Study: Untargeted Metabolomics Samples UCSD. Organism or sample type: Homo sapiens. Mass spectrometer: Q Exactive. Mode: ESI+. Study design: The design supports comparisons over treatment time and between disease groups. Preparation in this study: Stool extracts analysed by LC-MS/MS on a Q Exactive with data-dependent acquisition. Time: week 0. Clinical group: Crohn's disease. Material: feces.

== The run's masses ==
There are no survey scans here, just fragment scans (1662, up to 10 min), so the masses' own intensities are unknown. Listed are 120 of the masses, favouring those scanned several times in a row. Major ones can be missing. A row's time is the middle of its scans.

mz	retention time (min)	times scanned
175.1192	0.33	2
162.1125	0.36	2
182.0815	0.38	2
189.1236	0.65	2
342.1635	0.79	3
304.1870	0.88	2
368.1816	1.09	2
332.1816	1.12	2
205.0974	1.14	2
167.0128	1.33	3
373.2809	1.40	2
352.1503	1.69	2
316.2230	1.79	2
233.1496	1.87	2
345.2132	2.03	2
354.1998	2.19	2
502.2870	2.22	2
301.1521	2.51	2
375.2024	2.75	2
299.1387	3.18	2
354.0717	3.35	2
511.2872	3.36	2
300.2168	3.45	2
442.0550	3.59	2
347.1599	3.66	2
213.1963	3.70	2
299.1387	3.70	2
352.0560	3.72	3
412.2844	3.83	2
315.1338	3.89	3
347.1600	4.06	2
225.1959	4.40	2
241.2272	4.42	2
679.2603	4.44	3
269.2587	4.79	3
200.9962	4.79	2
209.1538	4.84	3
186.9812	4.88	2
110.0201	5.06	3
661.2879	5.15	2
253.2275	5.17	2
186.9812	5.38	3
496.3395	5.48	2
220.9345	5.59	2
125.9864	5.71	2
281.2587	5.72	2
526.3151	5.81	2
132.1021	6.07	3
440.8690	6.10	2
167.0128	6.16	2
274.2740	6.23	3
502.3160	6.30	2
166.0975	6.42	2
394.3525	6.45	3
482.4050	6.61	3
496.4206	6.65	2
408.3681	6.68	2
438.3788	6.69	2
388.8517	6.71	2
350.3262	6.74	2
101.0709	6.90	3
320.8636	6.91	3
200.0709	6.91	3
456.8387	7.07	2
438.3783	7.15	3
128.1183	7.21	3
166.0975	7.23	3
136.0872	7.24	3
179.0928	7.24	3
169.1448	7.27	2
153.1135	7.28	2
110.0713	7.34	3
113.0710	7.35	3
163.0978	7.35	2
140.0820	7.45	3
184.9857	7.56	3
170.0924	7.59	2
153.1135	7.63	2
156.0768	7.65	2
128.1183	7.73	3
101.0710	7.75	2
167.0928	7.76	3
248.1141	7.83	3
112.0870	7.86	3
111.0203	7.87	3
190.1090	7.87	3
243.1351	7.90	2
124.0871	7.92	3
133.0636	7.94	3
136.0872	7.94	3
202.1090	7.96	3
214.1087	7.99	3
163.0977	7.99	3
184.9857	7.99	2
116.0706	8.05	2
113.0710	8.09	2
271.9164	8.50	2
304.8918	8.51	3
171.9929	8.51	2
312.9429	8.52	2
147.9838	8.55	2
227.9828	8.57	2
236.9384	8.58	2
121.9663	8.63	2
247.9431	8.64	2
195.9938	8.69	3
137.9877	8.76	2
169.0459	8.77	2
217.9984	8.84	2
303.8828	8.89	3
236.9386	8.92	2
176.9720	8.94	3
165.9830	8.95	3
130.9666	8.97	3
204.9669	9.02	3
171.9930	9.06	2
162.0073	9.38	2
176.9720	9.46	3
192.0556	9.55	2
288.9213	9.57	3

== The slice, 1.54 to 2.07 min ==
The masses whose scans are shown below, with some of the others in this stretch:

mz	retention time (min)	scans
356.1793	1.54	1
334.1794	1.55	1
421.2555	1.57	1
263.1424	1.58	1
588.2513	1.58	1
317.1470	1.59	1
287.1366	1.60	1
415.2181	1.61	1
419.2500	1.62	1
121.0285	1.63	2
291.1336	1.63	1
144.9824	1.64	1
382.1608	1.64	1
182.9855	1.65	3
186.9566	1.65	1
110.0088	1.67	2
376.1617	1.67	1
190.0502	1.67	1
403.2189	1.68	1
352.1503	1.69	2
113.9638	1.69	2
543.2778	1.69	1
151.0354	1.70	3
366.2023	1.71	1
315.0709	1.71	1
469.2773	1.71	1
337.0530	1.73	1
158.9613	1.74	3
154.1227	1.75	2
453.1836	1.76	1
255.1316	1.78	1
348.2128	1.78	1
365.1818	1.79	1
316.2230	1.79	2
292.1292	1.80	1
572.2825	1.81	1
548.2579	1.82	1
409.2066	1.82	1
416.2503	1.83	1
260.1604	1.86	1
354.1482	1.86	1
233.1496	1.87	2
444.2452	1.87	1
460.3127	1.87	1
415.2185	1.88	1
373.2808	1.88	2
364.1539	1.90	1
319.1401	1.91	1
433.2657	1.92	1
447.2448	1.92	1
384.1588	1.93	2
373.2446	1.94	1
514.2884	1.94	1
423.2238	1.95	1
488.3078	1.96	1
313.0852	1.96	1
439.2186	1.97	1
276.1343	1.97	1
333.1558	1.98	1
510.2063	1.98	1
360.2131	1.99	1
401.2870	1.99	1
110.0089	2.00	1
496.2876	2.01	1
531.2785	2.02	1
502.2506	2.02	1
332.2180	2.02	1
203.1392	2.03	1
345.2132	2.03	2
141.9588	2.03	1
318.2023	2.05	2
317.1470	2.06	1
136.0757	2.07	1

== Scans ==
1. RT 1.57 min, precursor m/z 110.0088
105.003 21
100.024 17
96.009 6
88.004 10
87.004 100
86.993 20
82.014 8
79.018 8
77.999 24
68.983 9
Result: Reads as magnesium adduct ion (MgC3H4NO2+). (p = 0.94)

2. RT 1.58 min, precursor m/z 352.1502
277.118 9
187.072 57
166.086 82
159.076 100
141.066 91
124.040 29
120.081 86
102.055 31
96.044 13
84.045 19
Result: [M+H]+ of C16H21N3O6; a weak lead is Gly-Glu-Phe, NCC(=O)NC(CCC(=O)O)C(=O)NC(Cc1ccccc1)C(=O)O or something close to it. (p = 0.68). Class: Carboxylic acids and derivatives.
Peak formulas, by exact mass:
- 277.118 C14H17N2O4+ (loss of C2H5NO2)
- 187.072 C7H11N2O4+
- 166.086 C9H12NO2+
- 159.076 C6H11N2O3+
- 141.066 C6H9N2O2+
- 124.040 C6H6NO2+
- 120.081 C8H10N+
- 102.055 C4H8NO2+
- 96.044 C5H6NO+
- 84.045 C4H6NO+

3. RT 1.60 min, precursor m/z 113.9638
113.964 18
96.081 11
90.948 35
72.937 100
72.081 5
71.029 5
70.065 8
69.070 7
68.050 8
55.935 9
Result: Reads as iron adduct ion (FeC2H4NO+). (p = 0.97)

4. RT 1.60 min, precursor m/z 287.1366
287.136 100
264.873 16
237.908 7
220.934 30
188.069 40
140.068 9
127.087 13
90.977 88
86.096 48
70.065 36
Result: Ion C14H20N2NaO3+, likely [M+Na]+ of C14H20N2O3; structure open. (p = 0.72).
Peak formulas, by exact mass:
- 287.136 C14H20N2NaO3+ precursor
- 188.069 C9H11NNaO2+ (loss of C5H9NO)
- 140.068 C5H11NNaO2+
- 127.087 C6H11N2O+
- 86.096 C5H12N+
- 70.065 C4H8N+

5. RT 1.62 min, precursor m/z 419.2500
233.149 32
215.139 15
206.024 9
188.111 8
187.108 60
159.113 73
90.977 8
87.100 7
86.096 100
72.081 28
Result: Ion C18H35N4O7+, likely [M+H]+ of C18H34N4O7; structure open. This scan alone may not settle the call. (p = 0.93).
Peak formulas, by exact mass:
- 233.149 C10H21N2O4+
- 215.139 C10H19N2O3+
- 187.108 C8H15N2O3+
- 159.113 C7H15N2O2+
- 86.096 C5H12N+
- 72.081 C4H10N+

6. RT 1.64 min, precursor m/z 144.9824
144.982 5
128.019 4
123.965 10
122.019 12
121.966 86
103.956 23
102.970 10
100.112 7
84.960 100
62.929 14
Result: Reads as inorganic or metal-containing ion. (p = 0.80)

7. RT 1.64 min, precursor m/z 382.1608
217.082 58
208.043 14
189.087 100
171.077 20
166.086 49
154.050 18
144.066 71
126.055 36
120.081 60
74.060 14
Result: Likely Ser-Glu-Phe, NC(CO)C(=O)NC(CCC(=O)O)C(=O)NC(Cc1ccccc1)C(=O)O or a close isomer (C17H23N3O7, [M+H]+). (p = 0.73).
Peak formulas, by exact mass:
- 217.082 C8H13N2O5+
- 189.087 C7H13N2O4+
- 171.077 C7H11N2O3+
- 166.086 C9H12NO2+
- 154.050 C7H8NO3+
- 144.066 C6H10NO3+
- 126.055 C6H8NO2+
- 120.081 C8H10N+
- 74.060 C3H8NO+

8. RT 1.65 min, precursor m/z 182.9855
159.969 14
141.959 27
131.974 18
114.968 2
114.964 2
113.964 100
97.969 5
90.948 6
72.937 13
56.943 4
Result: Reads as inorganic or metal-containing ion. (p = 0.80)

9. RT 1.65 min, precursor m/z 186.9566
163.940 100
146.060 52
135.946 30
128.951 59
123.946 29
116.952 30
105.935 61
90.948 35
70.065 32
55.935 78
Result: Reads as inorganic or metal-containing ion. (p = 0.80)

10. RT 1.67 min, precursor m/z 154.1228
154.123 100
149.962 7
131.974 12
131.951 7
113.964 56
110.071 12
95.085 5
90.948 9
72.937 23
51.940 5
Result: Reads as inorganic or metal-containing ion. (p = 0.80)

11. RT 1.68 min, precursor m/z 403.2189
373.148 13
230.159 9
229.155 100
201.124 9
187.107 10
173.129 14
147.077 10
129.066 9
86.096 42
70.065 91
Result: Ion C17H31N4O7+, likely [M+H]+ of C17H30N4O7; structure open. (p = 0.80).
Peak formulas, by exact mass:
- 229.155 C11H21N2O3+
- 201.124 C9H17N2O3+
- 187.107 C8H15N2O3+
- 173.129 C8H17N2O2+
- 147.077 C5H11N2O3+
- 129.066 C5H9N2O2+
- 86.096 C5H12N+
- 70.065 C4H8N+
Structure candidates for C17H30N4O7 [M+H]+, most likely first:
- CCC(C)C(NC(=O)C1CCCN1C(=O)C(CO)NC(=O)C(N)CO)C(=O)O (in silico) (0.11)
- CC(C)CC(NC(=O)C1CCCN1C(=O)C(CO)NC(=O)C(N)CO)C(=O)O (in silico) (0.04)
- other (0.85)

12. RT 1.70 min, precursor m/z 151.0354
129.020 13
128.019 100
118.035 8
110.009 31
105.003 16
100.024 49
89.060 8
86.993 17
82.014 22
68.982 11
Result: Reads as magnesium adduct ion (MgC5H7N2O2+). (p = 0.79)

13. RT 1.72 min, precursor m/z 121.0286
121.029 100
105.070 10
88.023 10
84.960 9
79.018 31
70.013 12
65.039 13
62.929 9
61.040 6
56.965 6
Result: Best ion formula, uncertain: C7H5O2+.

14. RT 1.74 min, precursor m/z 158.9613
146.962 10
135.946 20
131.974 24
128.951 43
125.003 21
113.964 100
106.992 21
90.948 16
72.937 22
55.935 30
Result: Reads as salt cluster ion. (p = 0.80)

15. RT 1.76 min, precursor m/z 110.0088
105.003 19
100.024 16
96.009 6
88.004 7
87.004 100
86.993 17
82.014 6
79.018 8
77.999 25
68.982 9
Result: Reads as magnesium adduct ion (MgC3H4NO2+). (p = 0.94)

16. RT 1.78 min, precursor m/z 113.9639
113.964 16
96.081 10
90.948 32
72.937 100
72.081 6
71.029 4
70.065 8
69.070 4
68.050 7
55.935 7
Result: Reads as iron adduct ion (FeC2H4NO+). (p = 0.97)

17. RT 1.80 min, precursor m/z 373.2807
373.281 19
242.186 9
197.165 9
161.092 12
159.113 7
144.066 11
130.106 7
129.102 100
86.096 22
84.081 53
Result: Ion C18H37N4O4+, likely [M+H]+ of C18H36N4O4; structure open. (p = 0.95). Class: Polypeptides.
Peak formulas, by exact mass:
- 373.281 C18H37N4O4+ precursor
- 242.186 C12H24N3O2+
- 197.165 C11H21N2O+
- 161.092 C6H13N2O3+
- 159.113 C7H15N2O2+
- 144.066 C6H10NO3+
- 129.102 C6H13N2O+
- 86.096 C5H12N+
- 84.081 C5H10N+
Structure candidates for C18H36N4O4 [M+H]+, most likely first:
- Lys-Leu-Leu, CC(C)CC(NC(=O)C(CC(C)C)NC(=O)C(N)CCCCN)C(=O)O (0.08)
- Lys-Leu-Ile, CCC(C)C(NC(=O)C(CC(C)C)NC(=O)C(N)CCCCN)C(=O)O (0.04)
- Lys-Ile-Leu, CCC(C)C(NC(=O)C(N)CCCCN)C(=O)NC(CC(C)C)C(=O)O (0.04)
- Lys-Ile-Ile, CCC(C)C(NC(=O)C(NC(=O)C(N)CCCCN)C(C)CC)C(=O)O (0.04)
- other (0.80)

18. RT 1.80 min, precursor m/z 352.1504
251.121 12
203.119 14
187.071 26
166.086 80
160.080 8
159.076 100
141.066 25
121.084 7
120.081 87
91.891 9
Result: [M+H]+ of C16H21N3O6; a weak lead is Gly-Glu-Phe, NCC(=O)NC(CCC(=O)O)C(=O)NC(Cc1ccccc1)C(=O)O or something close to it. (p = 0.64). Class: Carboxylic acids and derivatives.
Peak formulas, by exact mass:
- 203.119 C12H15N2O+
- 187.071 C7H11N2O4+
- 166.086 C9H12NO2+
- 159.076 C6H11N2O3+
- 141.066 C6H9N2O2+
- 120.081 C8H10N+

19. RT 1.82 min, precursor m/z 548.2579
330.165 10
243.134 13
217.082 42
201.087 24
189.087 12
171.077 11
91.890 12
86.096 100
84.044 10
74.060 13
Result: By mass alone: 171.077 C7H11N2O3+, 86.096 C5H12N+, 84.044 C4H6NO+, 74.060 C3H8NO+. Commonly read as 86.096 (leucine or isoleucine immonium), though other structures fit. Formula: undetermined. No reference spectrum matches.

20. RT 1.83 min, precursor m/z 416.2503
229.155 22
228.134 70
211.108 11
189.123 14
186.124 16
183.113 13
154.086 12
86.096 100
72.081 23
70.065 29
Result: Ion C18H34N5O6+, likely [M+H]+ of C18H33N5O6; structure open. (p = 0.98). Class: Polypeptides.
Peak formulas, by exact mass:
- 229.155 C11H21N2O3+
- 228.134 C10H18N3O3+
- 211.108 C10H15N2O3+
- 189.123 C8H17N2O3+
- 186.124 C8H16N3O2+
- 183.113 C9H15N2O2+
- 154.086 C8H12NO2+
- 86.096 C5H12N+
- 72.081 C4H10N+
- 70.065 C4H8N+
Structure candidates for C18H33N5O6 [M+H]+, most likely first:
- CCC(C)C(N)C(=O)NC(CC(N)=O)C(=O)NC(C(=O)NC(C)C(=O)O)C(C)C (in silico) (0.17)
- other (0.83)

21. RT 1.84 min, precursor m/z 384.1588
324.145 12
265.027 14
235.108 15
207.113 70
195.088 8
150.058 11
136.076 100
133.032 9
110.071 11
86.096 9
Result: [M+H]+ of C17H25N3O5S; a weak lead is Ala-Tyr-Met, CSCCC(NC(=O)C(Cc1ccc(O)cc1)NC(=O)C(C)N)C(=O)O or something close to it. (p = 0.63).
Peak formulas, by exact mass:
- 235.108 C12H15N2O3+
- 207.113 C11H15N2O2+
- 150.058 C5H12NO2S+
- 136.076 C8H10NO+
- 133.032 C5H9O2S+
- 110.071 C5H8N3+
- 86.096 C5H12N+

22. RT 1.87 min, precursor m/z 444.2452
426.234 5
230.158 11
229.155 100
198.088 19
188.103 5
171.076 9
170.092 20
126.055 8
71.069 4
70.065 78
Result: Ion C19H34N5O7+, likely [M+H]+ of C19H33N5O7; structure open. (p = 0.97). Class: Polypeptides.
Peak formulas, by exact mass:
- 426.234 C19H32N5O6+ (loss of H2O)
- 229.155 C11H21N2O3+
- 198.088 C8H12N3O3+
- 188.103 C7H14N3O3+
- 171.076 C7H11N2O3+
- 170.092 C7H12N3O2+
- 126.055 C6H8NO2+
- 70.065 C4H8N+

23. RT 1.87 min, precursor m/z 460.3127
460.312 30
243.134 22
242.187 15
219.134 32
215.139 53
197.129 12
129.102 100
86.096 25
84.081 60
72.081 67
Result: Ion C21H42N5O6+, likely [M+H]+ of C21H41N5O6; structure open. (p = 0.98).
Peak formulas, by exact mass:
- 460.312 C21H42N5O6+ precursor
- 243.134 C11H19N2O4+
- 242.187 C12H24N3O2+
- 219.134 C9H19N2O4+
- 215.139 C10H19N2O3+
- 197.129 C10H17N2O2+
- 129.102 C6H13N2O+
- 86.096 C5H12N+
- 84.081 C5H10N+
- 72.081 C4H10N+
Structure candidates for C21H41N5O6 [M+H]+, most likely first:
- CC(C)CC(NC(=O)C(N)CCCCN)C(=O)NC(C(=O)NC(C(=O)O)C(C)O)C(C)C (in silico) (0.07)
- CC(C)CC(NC(=O)C(N)CCCCN)C(=O)NC(C(=O)NC(C(=O)O)C(C)C)C(C)O (in silico) (0.04)
- CCC(C)C(NC(=O)C(N)CCCCN)C(=O)NC(C(=O)NC(C(=O)O)C(C)O)C(C)C (in silico) (0.03)
- other (0.86)

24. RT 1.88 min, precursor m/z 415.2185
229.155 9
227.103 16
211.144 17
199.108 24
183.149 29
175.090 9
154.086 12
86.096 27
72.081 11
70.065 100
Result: Ion C18H31N4O7+, likely [M+H]+ of C18H30N4O7; structure open. (p = 0.97).
Peak formulas, by exact mass:
- 229.155 C11H21N2O3+
- 227.103 C10H15N2O4+
- 211.144 C11H19N2O2+
- 199.108 C9H15N2O3+
- 183.149 C10H19N2O+
- 154.086 C8H12NO2+
- 86.096 C5H12N+
- 72.081 C4H10N+
- 70.065 C4H8N+

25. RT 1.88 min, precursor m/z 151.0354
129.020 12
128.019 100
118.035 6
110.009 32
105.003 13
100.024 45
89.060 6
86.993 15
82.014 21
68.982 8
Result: Reads as magnesium adduct ion (MgC5H7N2O2+). (p = 0.79)

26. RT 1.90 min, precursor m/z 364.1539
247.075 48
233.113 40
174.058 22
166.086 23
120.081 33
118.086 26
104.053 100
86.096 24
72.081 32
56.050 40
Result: Ion C14H26N3O6S+, likely [M+H]+ of C14H25N3O6S; structure open. (p = 0.97).
Peak formulas, by exact mass:
- 247.075 C9H15N2O4S+
- 233.113 C9H17N2O5+
- 174.058 C7H12NO2S+
- 166.086 C9H12NO2+
- 120.081 C8H10N+
- 118.086 C5H12NO2+
- 104.053 C4H10NS+
- 86.096 C5H12N+
- 72.081 C4H10N+
- 56.050 C3H6N+
Structure candidates for C14H25N3O6S [M+H]+, most likely first:
- Met-Asp-Val, CSCCC(N)C(=O)NC(CC(=O)O)C(=O)NC(C(=O)O)C(C)C (0.49)
- other (0.51)

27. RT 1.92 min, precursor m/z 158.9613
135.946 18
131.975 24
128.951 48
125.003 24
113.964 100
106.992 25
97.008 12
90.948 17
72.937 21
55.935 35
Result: Reads as salt cluster ion. (p = 0.80)

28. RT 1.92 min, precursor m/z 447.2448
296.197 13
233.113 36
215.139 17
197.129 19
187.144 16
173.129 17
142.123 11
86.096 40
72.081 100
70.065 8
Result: Ion C19H35N4O8+, likely [M+H]+ of C19H34N4O8; structure open. (p = 0.93).
Peak formulas, by exact mass:
- 296.197 C15H26N3O3+
- 233.113 C9H17N2O5+
- 215.139 C10H19N2O3+
- 197.129 C10H17N2O2+
- 187.144 C9H19N2O2+
- 173.129 C8H17N2O2+
- 142.123 C8H16NO+
- 86.096 C5H12N+
- 72.081 C4H10N+
- 70.065 C4H8N+
Structure candidates for C19H34N4O8 [M+H]+, most likely first:
- CCC(C)C(N)C(=O)NC(C(=O)NC(C(=O)NC(CC(=O)O)C(=O)O)C(C)C)C(C)O (in silico) (0.14)
- other (0.86)

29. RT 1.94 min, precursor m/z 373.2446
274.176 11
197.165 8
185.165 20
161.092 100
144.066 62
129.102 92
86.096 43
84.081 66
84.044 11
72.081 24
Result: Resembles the [M+H]+ spectrum of leucylvalyllysine (CC(C)CC(N)C(=O)NC(C(=O)NC(CCCCN)C(=O)O)C(C)C, m/z 359.2653); the precursor differs by +O -H2. Formula C17H32N4O5, [M+H]+. The formula is firmer than the structure.
Peak formulas, by exact mass:
- 274.176 C12H24N3O4+ (loss of C5H9NO)
- 185.165 C10H21N2O+
- 161.092 C6H13N2O3+
- 144.066 C6H10NO3+
- 129.102 C6H13N2O+
- 86.096 C5H12N+
- 84.081 C5H10N+
- 84.044 C4H6NO+
- 72.081 C4H10N+

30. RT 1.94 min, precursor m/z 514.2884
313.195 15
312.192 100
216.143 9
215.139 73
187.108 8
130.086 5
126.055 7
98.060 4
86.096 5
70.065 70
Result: Ion C23H40N5O8+, likely [M+H]+ of C23H39N5O8; structure open. (p = 0.97). Class: Polypeptides.
Peak formulas, by exact mass:
- 312.192 C15H26N3O4+
- 215.139 C10H19N2O3+
- 187.108 C8H15N2O3+
- 130.086 C6H12NO2+
- 126.055 C6H8NO2+
- 98.060 C5H8NO+
- 86.096 C5H12N+
- 70.065 C4H8N+
Structure candidates for C23H39N5O8 [M+H]+, most likely first:
- CC(C)C(NC(=O)C1CCCN1C(=O)C1CCCN1C(=O)C(NC(=O)C(N)C(C)O)C(C)O)C(=O)O (in silico) (0.22)
- other (0.78)

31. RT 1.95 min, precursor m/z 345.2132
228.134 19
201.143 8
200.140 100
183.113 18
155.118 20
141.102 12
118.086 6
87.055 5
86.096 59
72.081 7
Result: [M+H]+ of C15H28N4O5; a weak lead is Asn-Ile-Val, CCC(C)C(NC(=O)C(N)CC(N)=O)C(=O)NC(C(=O)O)C(C)C or something close to it. (p = 0.52).
Peak formulas, by exact mass:
- 228.134 C10H18N3O3+
- 200.140 C9H18N3O2+
- 183.113 C9H15N2O2+
- 155.118 C8H15N2O+
- 141.102 C7H13N2O+
- 118.086 C5H12NO2+
- 87.055 C3H7N2O+
- 86.096 C5H12N+
- 72.081 C4H10N+
Structure candidates for C15H28N4O5 [M+H]+, most likely first:
- Asn-Ile-Val, CCC(C)C(NC(=O)C(N)CC(N)=O)C(=O)NC(C(=O)O)C(C)C (0.29)
- Asn-Leu-Val, CC(C)CC(NC(=O)C(N)CC(N)=O)C(=O)NC(C(=O)O)C(C)C (0.07)
- other (0.64)

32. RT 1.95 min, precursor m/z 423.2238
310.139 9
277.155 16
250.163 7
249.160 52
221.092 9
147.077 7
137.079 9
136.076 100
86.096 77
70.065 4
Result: Ion C20H31N4O6+, likely [M+H]+ of C20H30N4O6; structure open. (p = 0.99). Class: Polypeptides.
Peak formulas, by exact mass:
- 310.139 C14H20N3O5+
- 277.155 C15H21N2O3+
- 249.160 C14H21N2O2+
- 221.092 C11H13N2O3+
- 147.077 C5H11N2O3+
- 136.076 C8H10NO+
- 86.096 C5H12N+

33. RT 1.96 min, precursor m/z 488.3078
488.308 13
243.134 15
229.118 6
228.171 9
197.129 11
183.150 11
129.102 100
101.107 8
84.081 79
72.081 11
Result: Ion C22H42N5O7+, likely [M+H]+ of C22H41N5O7; structure open. (p = 0.97).
Peak formulas, by exact mass:
- 488.308 C22H42N5O7+ precursor
- 243.134 C11H19N2O4+
- 229.118 C10H17N2O4+
- 228.171 C11H22N3O2+
- 197.129 C10H17N2O2+
- 183.150 C10H19N2O+
- 129.102 C6H13N2O+
- 101.107 C5H13N2+
- 84.081 C5H10N+
- 72.081 C4H10N+

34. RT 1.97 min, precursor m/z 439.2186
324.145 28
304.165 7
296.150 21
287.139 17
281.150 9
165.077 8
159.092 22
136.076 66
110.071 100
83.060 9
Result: Ion C20H31N4O7+, likely [M+H]+ of C20H30N4O7; structure open. (p = 0.76).
Peak formulas, by exact mass:
- 324.145 C16H22NO6+
- 304.165 C16H22N3O3+
- 296.150 C15H22NO5+
- 287.139 C16H19N2O3+
- 281.150 C14H21N2O4+
- 165.077 C7H9N4O+
- 159.092 C10H11N2+
- 136.076 C8H10NO+
- 110.071 C5H8N3+
- 83.060 C4H7N2+

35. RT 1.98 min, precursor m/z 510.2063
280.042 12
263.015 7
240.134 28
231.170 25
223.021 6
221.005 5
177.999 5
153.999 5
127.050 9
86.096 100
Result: By mass alone: 127.050 C5H7N2O2+, 86.096 C5H12N+. Commonly read as 86.096 (leucine or isoleucine immonium), though other structures fit. Formula: undetermined. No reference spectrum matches.

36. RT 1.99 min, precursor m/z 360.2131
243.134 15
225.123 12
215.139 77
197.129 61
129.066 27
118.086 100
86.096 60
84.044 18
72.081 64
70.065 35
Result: [M+H]+ of C16H29N3O6; a weak lead is Glu-Ile-Val, CCC(C)C(NC(=O)C(N)CCC(=O)O)C(=O)NC(C(=O)O)C(C)C or something close to it. (p = 0.51). Class: Polypeptides.
Peak formulas, by exact mass:
- 243.134 C11H19N2O4+
- 225.123 C11H17N2O3+
- 215.139 C10H19N2O3+
- 197.129 C10H17N2O2+
- 129.066 C5H9N2O2+
- 118.086 C5H12NO2+
- 86.096 C5H12N+
- 84.044 C4H6NO+
- 72.081 C4H10N+
- 70.065 C4H8N+
Structure candidates for C16H29N3O6 [M+H]+, most likely first:
- Glu-Ile-Val, CCC(C)C(NC(=O)C(N)CCC(=O)O)C(=O)NC(C(=O)O)C(C)C (0.34)
- Glu-Leu-Val, CC(C)CC(NC(=O)C(N)CCC(=O)O)C(=O)NC(C(=O)O)C(C)C (0.09)
- other (0.57)

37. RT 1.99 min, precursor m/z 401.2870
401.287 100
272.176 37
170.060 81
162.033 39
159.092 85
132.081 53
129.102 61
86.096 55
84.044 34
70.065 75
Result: Ion C18H37N6O4+, likely [M+H]+ of C18H36N6O4; structure open. (p = 0.97). Class: Polypeptides.
Peak formulas, by exact mass:
- 401.287 C18H37N6O4+ precursor
- 272.176 C16H22N3O+
- 170.060 C11H8NO+
- 159.092 C10H11N2+
- 132.081 C9H10N+
- 129.102 C6H13N2O+
- 86.096 C5H12N+
- 84.044 C4H6NO+
- 70.065 C4H8N+

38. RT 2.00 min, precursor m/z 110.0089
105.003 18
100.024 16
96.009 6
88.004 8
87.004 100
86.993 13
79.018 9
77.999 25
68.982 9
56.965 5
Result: Reads as magnesium adduct ion (MgC3H4NO2+). (p = 0.94)

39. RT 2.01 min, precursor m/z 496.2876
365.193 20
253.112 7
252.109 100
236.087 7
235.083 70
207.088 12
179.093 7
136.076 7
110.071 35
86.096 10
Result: Ion C22H38N7O6+, likely [M+H]+ of C22H37N7O6; structure open. (p = 0.98). Class: Polypeptides.
Peak formulas, by exact mass:
- 365.193 C16H25N6O4+
- 252.109 C10H14N5O3+
- 235.083 C10H11N4O3+
- 207.088 C9H11N4O2+
- 179.093 C8H11N4O+
- 136.076 C8H10NO+
- 110.071 C5H8N3+
- 86.096 C5H12N+

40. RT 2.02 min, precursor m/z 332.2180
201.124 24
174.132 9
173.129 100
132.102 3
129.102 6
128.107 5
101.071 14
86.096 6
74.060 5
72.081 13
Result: Ion C15H30N3O5+, likely [M+H]+ of C15H29N3O5; structure open. (p = 0.98). Class: Carboxylic acids and derivatives.
Peak formulas, by exact mass:
- 201.124 C9H17N2O3+
- 173.129 C8H17N2O2+
- 129.102 C6H13N2O+
- 128.107 C7H14NO+
- 101.071 C4H9N2O+
- 86.096 C5H12N+
- 74.060 C3H8NO+
- 72.081 C4H10N+
Structure candidates for C15H29N3O5 [M+H]+, most likely first:
- Thr-Val-Leu, CC(C)CC(NC(=O)C(NC(=O)C(N)C(C)O)C(C)C)C(=O)O (0.21)
- Thr-Val-Ile, CCC(C)C(NC(=O)C(NC(=O)C(N)C(C)O)C(C)C)C(=O)O (0.09)
- other (0.70)

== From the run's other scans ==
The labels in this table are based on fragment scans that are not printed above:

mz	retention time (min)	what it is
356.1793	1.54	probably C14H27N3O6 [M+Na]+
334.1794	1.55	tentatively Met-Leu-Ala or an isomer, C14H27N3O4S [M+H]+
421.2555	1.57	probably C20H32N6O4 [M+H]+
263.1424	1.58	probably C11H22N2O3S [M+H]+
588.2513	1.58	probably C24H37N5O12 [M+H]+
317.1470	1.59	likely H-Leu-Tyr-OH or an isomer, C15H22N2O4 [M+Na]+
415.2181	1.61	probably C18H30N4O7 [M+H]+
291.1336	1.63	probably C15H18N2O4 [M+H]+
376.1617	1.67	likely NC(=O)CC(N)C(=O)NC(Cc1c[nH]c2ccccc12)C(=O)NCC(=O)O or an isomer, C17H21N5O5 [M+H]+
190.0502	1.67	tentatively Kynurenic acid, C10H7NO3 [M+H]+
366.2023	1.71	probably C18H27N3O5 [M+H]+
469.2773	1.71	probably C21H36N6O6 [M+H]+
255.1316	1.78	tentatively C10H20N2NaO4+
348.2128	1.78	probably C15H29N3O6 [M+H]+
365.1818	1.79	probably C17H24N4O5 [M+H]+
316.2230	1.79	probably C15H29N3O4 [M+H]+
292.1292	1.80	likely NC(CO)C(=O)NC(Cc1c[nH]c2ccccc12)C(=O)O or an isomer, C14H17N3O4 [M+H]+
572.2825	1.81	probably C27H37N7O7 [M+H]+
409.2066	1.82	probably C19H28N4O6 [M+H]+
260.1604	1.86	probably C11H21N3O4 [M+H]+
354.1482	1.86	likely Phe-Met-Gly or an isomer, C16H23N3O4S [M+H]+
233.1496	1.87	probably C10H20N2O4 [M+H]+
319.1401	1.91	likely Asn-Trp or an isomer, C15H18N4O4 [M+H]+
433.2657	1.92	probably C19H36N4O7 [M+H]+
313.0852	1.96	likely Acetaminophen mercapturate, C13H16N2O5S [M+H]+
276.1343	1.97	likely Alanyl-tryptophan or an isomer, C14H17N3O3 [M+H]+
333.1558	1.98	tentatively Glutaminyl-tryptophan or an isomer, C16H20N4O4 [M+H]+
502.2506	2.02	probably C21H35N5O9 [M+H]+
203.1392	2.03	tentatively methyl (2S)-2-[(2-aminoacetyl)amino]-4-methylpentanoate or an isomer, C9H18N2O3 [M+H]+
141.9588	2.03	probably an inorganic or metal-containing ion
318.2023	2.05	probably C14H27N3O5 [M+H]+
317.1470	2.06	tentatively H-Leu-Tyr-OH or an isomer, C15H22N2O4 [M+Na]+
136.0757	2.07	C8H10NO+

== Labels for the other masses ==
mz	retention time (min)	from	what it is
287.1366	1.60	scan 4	probably C14H20N2O3 [M+Na]+
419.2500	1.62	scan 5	probably C18H34N4O7 [M+H]+
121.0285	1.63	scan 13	tentatively C7H5O2+
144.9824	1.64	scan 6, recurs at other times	probably an inorganic or metal-containing ion (perhaps background, or a peak's tail)
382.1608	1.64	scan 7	likely Ser-Glu-Phe or an isomer, C17H23N3O7 [M+H]+
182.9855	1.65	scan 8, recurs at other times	probably an inorganic or metal-containing ion (perhaps background, or a peak's tail)
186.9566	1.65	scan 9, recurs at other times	probably an inorganic or metal-containing ion (perhaps background, or a peak's tail)
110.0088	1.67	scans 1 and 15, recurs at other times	probably a magnesium adduct ion (perhaps background, or a peak's tail)
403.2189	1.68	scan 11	probably C17H30N4O7 [M+H]+
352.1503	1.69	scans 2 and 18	tentatively Gly-Glu-Phe or an isomer, C16H21N3O6 [M+H]+
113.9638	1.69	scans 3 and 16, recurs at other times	probably an iron adduct ion (perhaps background, or a peak's tail)
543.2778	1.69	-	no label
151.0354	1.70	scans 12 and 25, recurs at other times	probably a magnesium adduct ion (perhaps background, or a peak's tail)
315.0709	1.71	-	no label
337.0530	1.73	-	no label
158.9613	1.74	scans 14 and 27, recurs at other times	probably a salt cluster ion (perhaps background, or a peak's tail)
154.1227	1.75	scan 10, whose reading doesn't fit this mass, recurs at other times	no label (perhaps background, or a peak's tail)
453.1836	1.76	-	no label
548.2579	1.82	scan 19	no label
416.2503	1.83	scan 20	probably C18H33N5O6 [M+H]+
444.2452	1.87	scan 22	probably C19H33N5O7 [M+H]+
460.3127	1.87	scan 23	probably C21H41N5O6 [M+H]+
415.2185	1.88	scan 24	probably C18H30N4O7 [M+H]+
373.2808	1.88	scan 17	probably C18H36N4O4 [M+H]+
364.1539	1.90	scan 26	probably C14H25N3O6S [M+H]+
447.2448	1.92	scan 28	probably C19H34N4O8 [M+H]+
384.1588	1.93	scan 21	tentatively Ala-Tyr-Met or an isomer, C17H25N3O5S [M+H]+
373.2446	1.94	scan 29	probably C17H32N4O5 [M+H]+
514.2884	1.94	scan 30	probably C23H39N5O8 [M+H]+
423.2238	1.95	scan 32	probably C20H30N4O6 [M+H]+
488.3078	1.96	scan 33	probably C22H41N5O7 [M+H]+
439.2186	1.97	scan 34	probably C20H30N4O7 [M+H]+
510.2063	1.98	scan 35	no label
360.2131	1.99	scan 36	tentatively Glu-Ile-Val or an isomer, C16H29N3O6 [M+H]+
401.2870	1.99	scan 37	probably C18H36N6O4 [M+H]+
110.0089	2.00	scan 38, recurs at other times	probably a magnesium adduct ion (perhaps background, or a peak's tail)
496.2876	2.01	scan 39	probably C22H37N7O6 [M+H]+
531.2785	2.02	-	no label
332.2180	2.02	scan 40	probably C15H29N3O5 [M+H]+
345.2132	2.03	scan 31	tentatively Asn-Ile-Val or an isomer, C15H28N4O5 [M+H]+